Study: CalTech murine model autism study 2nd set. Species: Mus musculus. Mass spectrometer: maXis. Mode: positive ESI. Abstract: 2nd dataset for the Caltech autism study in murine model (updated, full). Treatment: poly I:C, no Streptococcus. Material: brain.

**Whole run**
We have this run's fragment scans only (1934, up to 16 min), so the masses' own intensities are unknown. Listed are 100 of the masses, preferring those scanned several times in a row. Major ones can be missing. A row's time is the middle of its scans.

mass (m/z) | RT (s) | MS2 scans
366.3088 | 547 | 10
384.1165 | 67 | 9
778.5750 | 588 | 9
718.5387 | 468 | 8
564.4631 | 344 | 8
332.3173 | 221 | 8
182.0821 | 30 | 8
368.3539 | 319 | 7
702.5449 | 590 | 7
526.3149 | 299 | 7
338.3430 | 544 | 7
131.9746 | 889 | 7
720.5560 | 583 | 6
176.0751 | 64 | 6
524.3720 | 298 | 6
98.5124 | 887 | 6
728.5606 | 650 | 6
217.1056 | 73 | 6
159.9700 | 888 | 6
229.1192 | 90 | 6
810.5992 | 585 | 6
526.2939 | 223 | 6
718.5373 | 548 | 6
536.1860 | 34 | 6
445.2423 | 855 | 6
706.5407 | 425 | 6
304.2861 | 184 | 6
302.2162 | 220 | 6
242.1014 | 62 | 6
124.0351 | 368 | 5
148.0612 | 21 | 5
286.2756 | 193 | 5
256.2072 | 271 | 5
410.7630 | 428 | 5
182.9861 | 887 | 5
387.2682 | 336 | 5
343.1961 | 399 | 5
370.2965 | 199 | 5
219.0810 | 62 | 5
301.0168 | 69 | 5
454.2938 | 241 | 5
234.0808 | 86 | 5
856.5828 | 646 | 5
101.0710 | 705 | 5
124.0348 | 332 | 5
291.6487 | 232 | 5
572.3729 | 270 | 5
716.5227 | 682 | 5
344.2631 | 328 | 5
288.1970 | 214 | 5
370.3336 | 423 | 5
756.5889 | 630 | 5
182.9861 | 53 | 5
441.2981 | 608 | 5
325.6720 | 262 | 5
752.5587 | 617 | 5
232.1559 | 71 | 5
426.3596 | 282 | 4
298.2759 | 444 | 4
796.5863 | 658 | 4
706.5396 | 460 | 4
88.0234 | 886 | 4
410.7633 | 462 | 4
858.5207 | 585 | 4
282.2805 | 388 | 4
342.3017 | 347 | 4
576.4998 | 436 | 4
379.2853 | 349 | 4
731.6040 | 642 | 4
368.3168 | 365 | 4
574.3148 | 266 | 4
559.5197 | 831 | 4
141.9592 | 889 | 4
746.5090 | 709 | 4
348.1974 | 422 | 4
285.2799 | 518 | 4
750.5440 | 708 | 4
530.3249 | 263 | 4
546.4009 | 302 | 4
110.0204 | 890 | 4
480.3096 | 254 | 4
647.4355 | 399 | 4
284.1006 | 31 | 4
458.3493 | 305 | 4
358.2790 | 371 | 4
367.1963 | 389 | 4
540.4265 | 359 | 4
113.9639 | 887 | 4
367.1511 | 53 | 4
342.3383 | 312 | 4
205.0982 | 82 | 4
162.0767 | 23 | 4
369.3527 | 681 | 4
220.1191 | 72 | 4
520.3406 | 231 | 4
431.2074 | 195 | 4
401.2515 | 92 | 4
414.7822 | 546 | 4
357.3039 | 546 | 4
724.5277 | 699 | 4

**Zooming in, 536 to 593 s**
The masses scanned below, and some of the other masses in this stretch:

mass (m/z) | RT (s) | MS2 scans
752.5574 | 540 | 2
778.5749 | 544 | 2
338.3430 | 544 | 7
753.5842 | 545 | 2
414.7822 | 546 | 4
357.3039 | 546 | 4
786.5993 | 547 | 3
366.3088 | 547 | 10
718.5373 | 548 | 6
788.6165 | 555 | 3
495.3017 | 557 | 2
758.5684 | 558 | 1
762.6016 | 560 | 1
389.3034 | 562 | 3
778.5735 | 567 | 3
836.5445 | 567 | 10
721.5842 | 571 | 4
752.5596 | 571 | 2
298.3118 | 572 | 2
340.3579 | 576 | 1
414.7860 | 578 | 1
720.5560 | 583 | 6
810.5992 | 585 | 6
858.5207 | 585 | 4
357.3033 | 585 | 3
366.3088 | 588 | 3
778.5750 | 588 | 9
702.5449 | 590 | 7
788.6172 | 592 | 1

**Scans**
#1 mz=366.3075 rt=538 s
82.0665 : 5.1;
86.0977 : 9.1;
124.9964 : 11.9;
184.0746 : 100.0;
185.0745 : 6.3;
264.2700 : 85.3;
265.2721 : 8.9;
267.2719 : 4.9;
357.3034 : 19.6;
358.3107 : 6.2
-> By mass alone: 86.0977 C5H12N+, 82.0665 C5H8N+. No formula scored well. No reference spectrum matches.

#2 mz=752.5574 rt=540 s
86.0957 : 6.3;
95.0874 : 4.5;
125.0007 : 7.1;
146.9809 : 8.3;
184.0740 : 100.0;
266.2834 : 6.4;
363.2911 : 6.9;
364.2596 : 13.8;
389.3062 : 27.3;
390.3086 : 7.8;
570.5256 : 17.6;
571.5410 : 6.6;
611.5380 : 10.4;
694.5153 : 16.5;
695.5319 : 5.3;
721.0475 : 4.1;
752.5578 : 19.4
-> Best ion formula, uncertain: C43H79NO7P+. Class: Glycerophospholipids.
Peak formulas, by exact mass:
- 752.5578: C43H79NO7P+ (precursor)
- 694.5153: C40H73NO6P+
- 570.5256: C38H68NO2+
- 389.3062: C25H41O3+
- 363.2911: C23H39O3+
- 266.2834: C18H36N+
- 184.0740: C5H15NO4P+
- 125.0007: C2H6O4P+
- 86.0957: C5H12N+

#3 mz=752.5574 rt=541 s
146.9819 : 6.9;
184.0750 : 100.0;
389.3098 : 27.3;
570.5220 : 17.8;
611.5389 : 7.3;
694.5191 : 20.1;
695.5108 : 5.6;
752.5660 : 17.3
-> Best ion formula, uncertain: C43H79NO7P+. Class: Glycerophospholipids.
Peak formulas, by exact mass:
- 752.5660: C43H79NO7P+ (precursor)
- 694.5191: C40H73NO6P+
- 611.5389: C41H71O3+
- 184.0750: C5H15NO4P+

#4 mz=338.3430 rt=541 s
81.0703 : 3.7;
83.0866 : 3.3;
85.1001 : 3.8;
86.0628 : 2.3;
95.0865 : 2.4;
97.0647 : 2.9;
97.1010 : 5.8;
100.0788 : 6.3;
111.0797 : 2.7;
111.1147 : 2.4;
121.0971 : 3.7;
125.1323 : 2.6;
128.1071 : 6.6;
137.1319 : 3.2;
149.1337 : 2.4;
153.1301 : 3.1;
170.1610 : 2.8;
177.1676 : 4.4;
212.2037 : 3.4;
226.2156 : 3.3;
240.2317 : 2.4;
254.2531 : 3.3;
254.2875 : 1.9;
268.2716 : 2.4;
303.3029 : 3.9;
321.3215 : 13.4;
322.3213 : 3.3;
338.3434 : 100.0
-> Composition C22H44NO+; not identified further.

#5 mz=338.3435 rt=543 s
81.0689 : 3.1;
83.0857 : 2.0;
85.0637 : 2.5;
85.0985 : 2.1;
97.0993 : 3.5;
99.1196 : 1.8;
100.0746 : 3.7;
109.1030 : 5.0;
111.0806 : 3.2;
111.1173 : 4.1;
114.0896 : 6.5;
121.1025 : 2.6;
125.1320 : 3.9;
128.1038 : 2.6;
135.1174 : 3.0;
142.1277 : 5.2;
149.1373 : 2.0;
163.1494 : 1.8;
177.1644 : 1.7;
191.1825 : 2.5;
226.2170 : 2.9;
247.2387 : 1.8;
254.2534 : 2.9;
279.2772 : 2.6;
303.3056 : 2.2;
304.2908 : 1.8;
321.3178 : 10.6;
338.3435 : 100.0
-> Likely formula C22H43NO ([M+H]+, ion C22H44NO+).

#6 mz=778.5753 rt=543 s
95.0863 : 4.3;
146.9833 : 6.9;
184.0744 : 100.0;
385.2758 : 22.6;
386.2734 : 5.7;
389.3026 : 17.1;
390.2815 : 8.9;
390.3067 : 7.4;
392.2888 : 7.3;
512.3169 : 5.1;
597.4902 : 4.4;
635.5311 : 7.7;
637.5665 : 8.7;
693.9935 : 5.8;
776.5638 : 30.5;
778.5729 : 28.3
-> Best ion formula, uncertain: C45H81NO7P+. This scan alone may not settle the call.
Peak formulas, by exact mass:
- 778.5729: C45H81NO7P+ (precursor)
- 512.3169: C27H47NO6P+
- 386.2734: C24H36NO3+
- 184.0744: C5H15NO4P+
- 95.0863: C7H11+

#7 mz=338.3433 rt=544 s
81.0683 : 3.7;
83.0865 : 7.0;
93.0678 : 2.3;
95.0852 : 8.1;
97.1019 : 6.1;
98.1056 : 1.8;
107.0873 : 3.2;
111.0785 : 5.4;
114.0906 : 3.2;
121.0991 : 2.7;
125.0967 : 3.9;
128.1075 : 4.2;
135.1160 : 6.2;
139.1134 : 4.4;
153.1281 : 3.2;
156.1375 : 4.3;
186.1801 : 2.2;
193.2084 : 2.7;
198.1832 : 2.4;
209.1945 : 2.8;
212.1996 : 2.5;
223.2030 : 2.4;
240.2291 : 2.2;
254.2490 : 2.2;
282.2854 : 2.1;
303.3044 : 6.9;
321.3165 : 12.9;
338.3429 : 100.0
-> Tentatively the lipid FA 22:1 amide (C22H43NO, [M+H]+).

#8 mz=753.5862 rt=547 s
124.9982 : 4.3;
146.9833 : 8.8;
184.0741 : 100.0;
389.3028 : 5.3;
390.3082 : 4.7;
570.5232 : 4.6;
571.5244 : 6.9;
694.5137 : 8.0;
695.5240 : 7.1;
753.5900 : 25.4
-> Best ion formula, uncertain: C41H83N2NaO6P+. Class: Sphingolipids.
Peak formulas, by exact mass:
- 753.5900: C41H83N2NaO6P+ (precursor)
- 694.5137: C38H74NNaO6P+
- 146.9833: C2H5NaO4P+
- 124.9982: C4HN2O3+

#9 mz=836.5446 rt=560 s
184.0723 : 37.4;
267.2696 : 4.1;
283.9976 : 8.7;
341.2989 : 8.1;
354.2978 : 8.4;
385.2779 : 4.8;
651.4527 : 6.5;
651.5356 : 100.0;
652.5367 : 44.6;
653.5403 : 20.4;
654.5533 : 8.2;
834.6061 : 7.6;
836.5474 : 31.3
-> Lipid: PS 40:6 (C46H78NO10P, [M+H]+). Sum composition; the individual chains are not resolved.
Peak formulas, by exact mass:
- 836.5474: C46H79NO10P+ (precursor)
- 283.9976: C10H7NO7P+
- 267.2696: C18H35O+

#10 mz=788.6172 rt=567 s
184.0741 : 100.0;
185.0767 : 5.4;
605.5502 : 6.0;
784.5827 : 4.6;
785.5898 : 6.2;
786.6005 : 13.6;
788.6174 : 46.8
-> phosphatidylcholine; PC 36:1; C44H86NO8P; [M+H]+.
Peak formulas, by exact mass:
- 788.6174: C44H87NO8P+ (precursor)
- 605.5502: C39H73O4+
- 184.0741: C5H15NO4P+

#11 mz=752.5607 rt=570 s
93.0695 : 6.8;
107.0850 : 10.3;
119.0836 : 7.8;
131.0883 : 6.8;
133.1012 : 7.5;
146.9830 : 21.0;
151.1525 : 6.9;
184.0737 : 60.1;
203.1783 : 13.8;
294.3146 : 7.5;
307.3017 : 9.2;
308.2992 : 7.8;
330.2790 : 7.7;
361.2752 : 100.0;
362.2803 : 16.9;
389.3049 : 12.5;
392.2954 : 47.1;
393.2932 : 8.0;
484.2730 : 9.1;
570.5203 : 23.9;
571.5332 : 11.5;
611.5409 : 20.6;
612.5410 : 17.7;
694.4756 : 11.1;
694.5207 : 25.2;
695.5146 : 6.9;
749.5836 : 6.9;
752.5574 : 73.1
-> Composition C43H79NO7P+; not identified further. Class: Glycerophospholipids.
Peak formulas, by exact mass:
- 752.5574: C43H79NO7P+ (precursor)
- 694.5207: C40H73NO6P+
- 612.5410: C40H70NO3+
- 611.5409: C41H71O3+
- 389.3049: C25H41O3+
- 361.2752: C23H37O3+
- 330.2790: C22H36NO+
- 307.3017: C21H39O+
- 294.3146: C20H40N+
- 184.0737: C5H15NO4P+
- 133.1012: C10H13+
- 107.0850: C8H11+
- 93.0695: C7H9+

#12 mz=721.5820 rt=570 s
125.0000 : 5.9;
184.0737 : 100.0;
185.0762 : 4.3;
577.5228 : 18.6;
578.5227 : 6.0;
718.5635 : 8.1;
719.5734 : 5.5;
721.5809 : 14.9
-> Tentatively the lipid SM 34:0;O3 (C39H81N2O7P, [M+H]+). This scan alone may not settle the call.
Peak formulas, by exact mass:
- 721.5809: C39H82N2O7P+ (precursor)
- 184.0737: C5H15NO4P+

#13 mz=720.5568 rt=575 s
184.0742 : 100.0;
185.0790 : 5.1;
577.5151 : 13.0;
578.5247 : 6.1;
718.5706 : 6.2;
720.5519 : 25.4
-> PC 31:0, C39H78NO8P, [M+H]+; phosphatidylcholine by its class-specific fragments.
Peak formulas, by exact mass:
- 720.5519: C39H79NO8P+ (precursor)
- 184.0742: C5H15NO4P+

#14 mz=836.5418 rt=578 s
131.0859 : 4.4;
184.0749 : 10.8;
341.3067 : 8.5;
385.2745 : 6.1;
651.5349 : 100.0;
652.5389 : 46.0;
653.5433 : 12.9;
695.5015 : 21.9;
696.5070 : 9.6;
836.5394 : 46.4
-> [M+H]+ of PS 40:6, C46H78NO10P (rule-based lipid annotation). Sum composition; the individual chains are not resolved.
Peak formulas, by exact mass:
- 836.5394: C46H79NO10P+ (precursor)
- 695.5015: C40H72O7P+
- 341.3067: C21H41O3+
- 131.0859: C10H11+

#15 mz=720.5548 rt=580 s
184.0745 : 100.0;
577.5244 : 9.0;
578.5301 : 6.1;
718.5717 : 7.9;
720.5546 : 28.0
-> PC 31:0, C39H78NO8P, [M+H]+; phosphatidylcholine by its class-specific fragments.
Peak formulas, by exact mass:
- 720.5546: C39H79NO8P+ (precursor)
- 578.5301: C33H73NO4P+
- 577.5244: C37H69O4+
- 184.0745: C5H15NO4P+

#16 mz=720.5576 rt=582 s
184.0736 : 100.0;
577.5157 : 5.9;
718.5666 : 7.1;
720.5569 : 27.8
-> Level 3: PC 31:0 | C39H78NO8P | [M+H]+.
Peak formulas, by exact mass:
- 720.5569: C39H79NO8P+ (precursor)
- 184.0736: C5H15NO4P+

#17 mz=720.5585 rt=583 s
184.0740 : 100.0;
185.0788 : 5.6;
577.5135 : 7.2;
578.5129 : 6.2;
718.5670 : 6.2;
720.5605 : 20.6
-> Lipid: PC 31:0 (C39H78NO8P, [M+H]+).
Peak formulas, by exact mass:
- 720.5605: C39H79NO8P+ (precursor)
- 184.0740: C5H15NO4P+

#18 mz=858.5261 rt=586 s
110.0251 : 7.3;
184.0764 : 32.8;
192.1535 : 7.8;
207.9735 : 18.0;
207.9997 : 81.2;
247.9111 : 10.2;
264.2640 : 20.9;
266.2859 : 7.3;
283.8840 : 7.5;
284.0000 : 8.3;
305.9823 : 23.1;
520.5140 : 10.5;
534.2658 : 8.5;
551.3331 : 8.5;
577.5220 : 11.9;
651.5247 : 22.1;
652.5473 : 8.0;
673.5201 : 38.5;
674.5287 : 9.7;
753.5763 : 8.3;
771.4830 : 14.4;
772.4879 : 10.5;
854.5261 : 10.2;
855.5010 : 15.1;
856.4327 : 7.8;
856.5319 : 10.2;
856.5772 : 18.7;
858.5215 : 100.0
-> Fragments are those of a phosphatidylserine. Mass fits PS 42:9, C48H76NO10P, as [M+H]+.
Peak formulas, by exact mass:
- 674.5287: C41H73NO4P+
- 577.5220: C37H69O4+
- 534.2658: C28H41NO7P+
- 520.5140: C34H66NO2+
- 266.2859: C18H36N+
- 184.0764: C12H10NO+
- 110.0251: C5H4NO2+

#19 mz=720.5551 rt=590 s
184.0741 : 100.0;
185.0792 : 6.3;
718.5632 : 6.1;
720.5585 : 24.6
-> [M+H]+ of PC 31:0, C39H78NO8P (rule-based lipid annotation).
Peak formulas, by exact mass:
- 720.5585: C39H79NO8P+ (precursor)
- 184.0741: C5H15NO4P+

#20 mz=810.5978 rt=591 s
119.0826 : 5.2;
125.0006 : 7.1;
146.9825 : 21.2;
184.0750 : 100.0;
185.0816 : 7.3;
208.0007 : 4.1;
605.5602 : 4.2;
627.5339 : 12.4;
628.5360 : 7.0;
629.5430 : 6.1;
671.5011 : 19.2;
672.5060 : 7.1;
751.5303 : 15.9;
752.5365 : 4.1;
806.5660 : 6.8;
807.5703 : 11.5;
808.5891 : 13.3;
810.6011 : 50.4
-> Composition C44H86NNaO8P+; not identified further. Class: Glycerophospholipids. Another ion of the same compound would help confirm this.
Peak formulas, by exact mass:
- 810.6011: C44H86NNaO8P+ (precursor)
- 751.5303: C41H77NaO8P+
- 185.0816: C9H13O4+
- 146.9825: C2H5NaO4P+

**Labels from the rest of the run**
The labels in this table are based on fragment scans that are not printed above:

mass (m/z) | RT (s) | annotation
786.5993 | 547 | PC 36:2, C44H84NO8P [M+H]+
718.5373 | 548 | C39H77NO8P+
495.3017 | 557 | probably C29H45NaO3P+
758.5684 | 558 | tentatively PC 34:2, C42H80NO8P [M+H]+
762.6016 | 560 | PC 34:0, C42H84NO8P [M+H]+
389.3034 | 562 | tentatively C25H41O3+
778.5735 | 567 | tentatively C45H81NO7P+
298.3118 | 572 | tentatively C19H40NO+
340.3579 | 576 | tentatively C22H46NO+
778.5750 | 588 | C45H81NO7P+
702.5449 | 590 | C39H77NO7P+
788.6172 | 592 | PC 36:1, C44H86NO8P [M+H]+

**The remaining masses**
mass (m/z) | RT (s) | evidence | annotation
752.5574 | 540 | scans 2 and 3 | tentatively C43H79NO7P+
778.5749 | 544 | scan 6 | tentatively C45H81NO7P+
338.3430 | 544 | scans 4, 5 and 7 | tentatively FA 22:1 amide, C22H43NO [M+H]+, usually a lab contaminant
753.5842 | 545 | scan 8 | tentatively C41H83N2NaO6P+
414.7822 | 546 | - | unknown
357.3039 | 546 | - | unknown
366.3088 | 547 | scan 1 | unknown
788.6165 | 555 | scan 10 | PC 36:1, C44H86NO8P [M+H]+
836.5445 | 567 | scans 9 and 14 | PS 40:6, C46H78NO10P [M+H]+
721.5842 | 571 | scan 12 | tentatively SM 34:0;O3, C39H81N2O7P [M+H]+
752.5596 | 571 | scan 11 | C43H79NO7P+
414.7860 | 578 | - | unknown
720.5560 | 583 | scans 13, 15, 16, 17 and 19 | PC 31:0, C39H78NO8P [M+H]+
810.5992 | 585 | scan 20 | probably C44H86NNaO8P+
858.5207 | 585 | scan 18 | PS 42:9, C48H76NO10P [M+H]+
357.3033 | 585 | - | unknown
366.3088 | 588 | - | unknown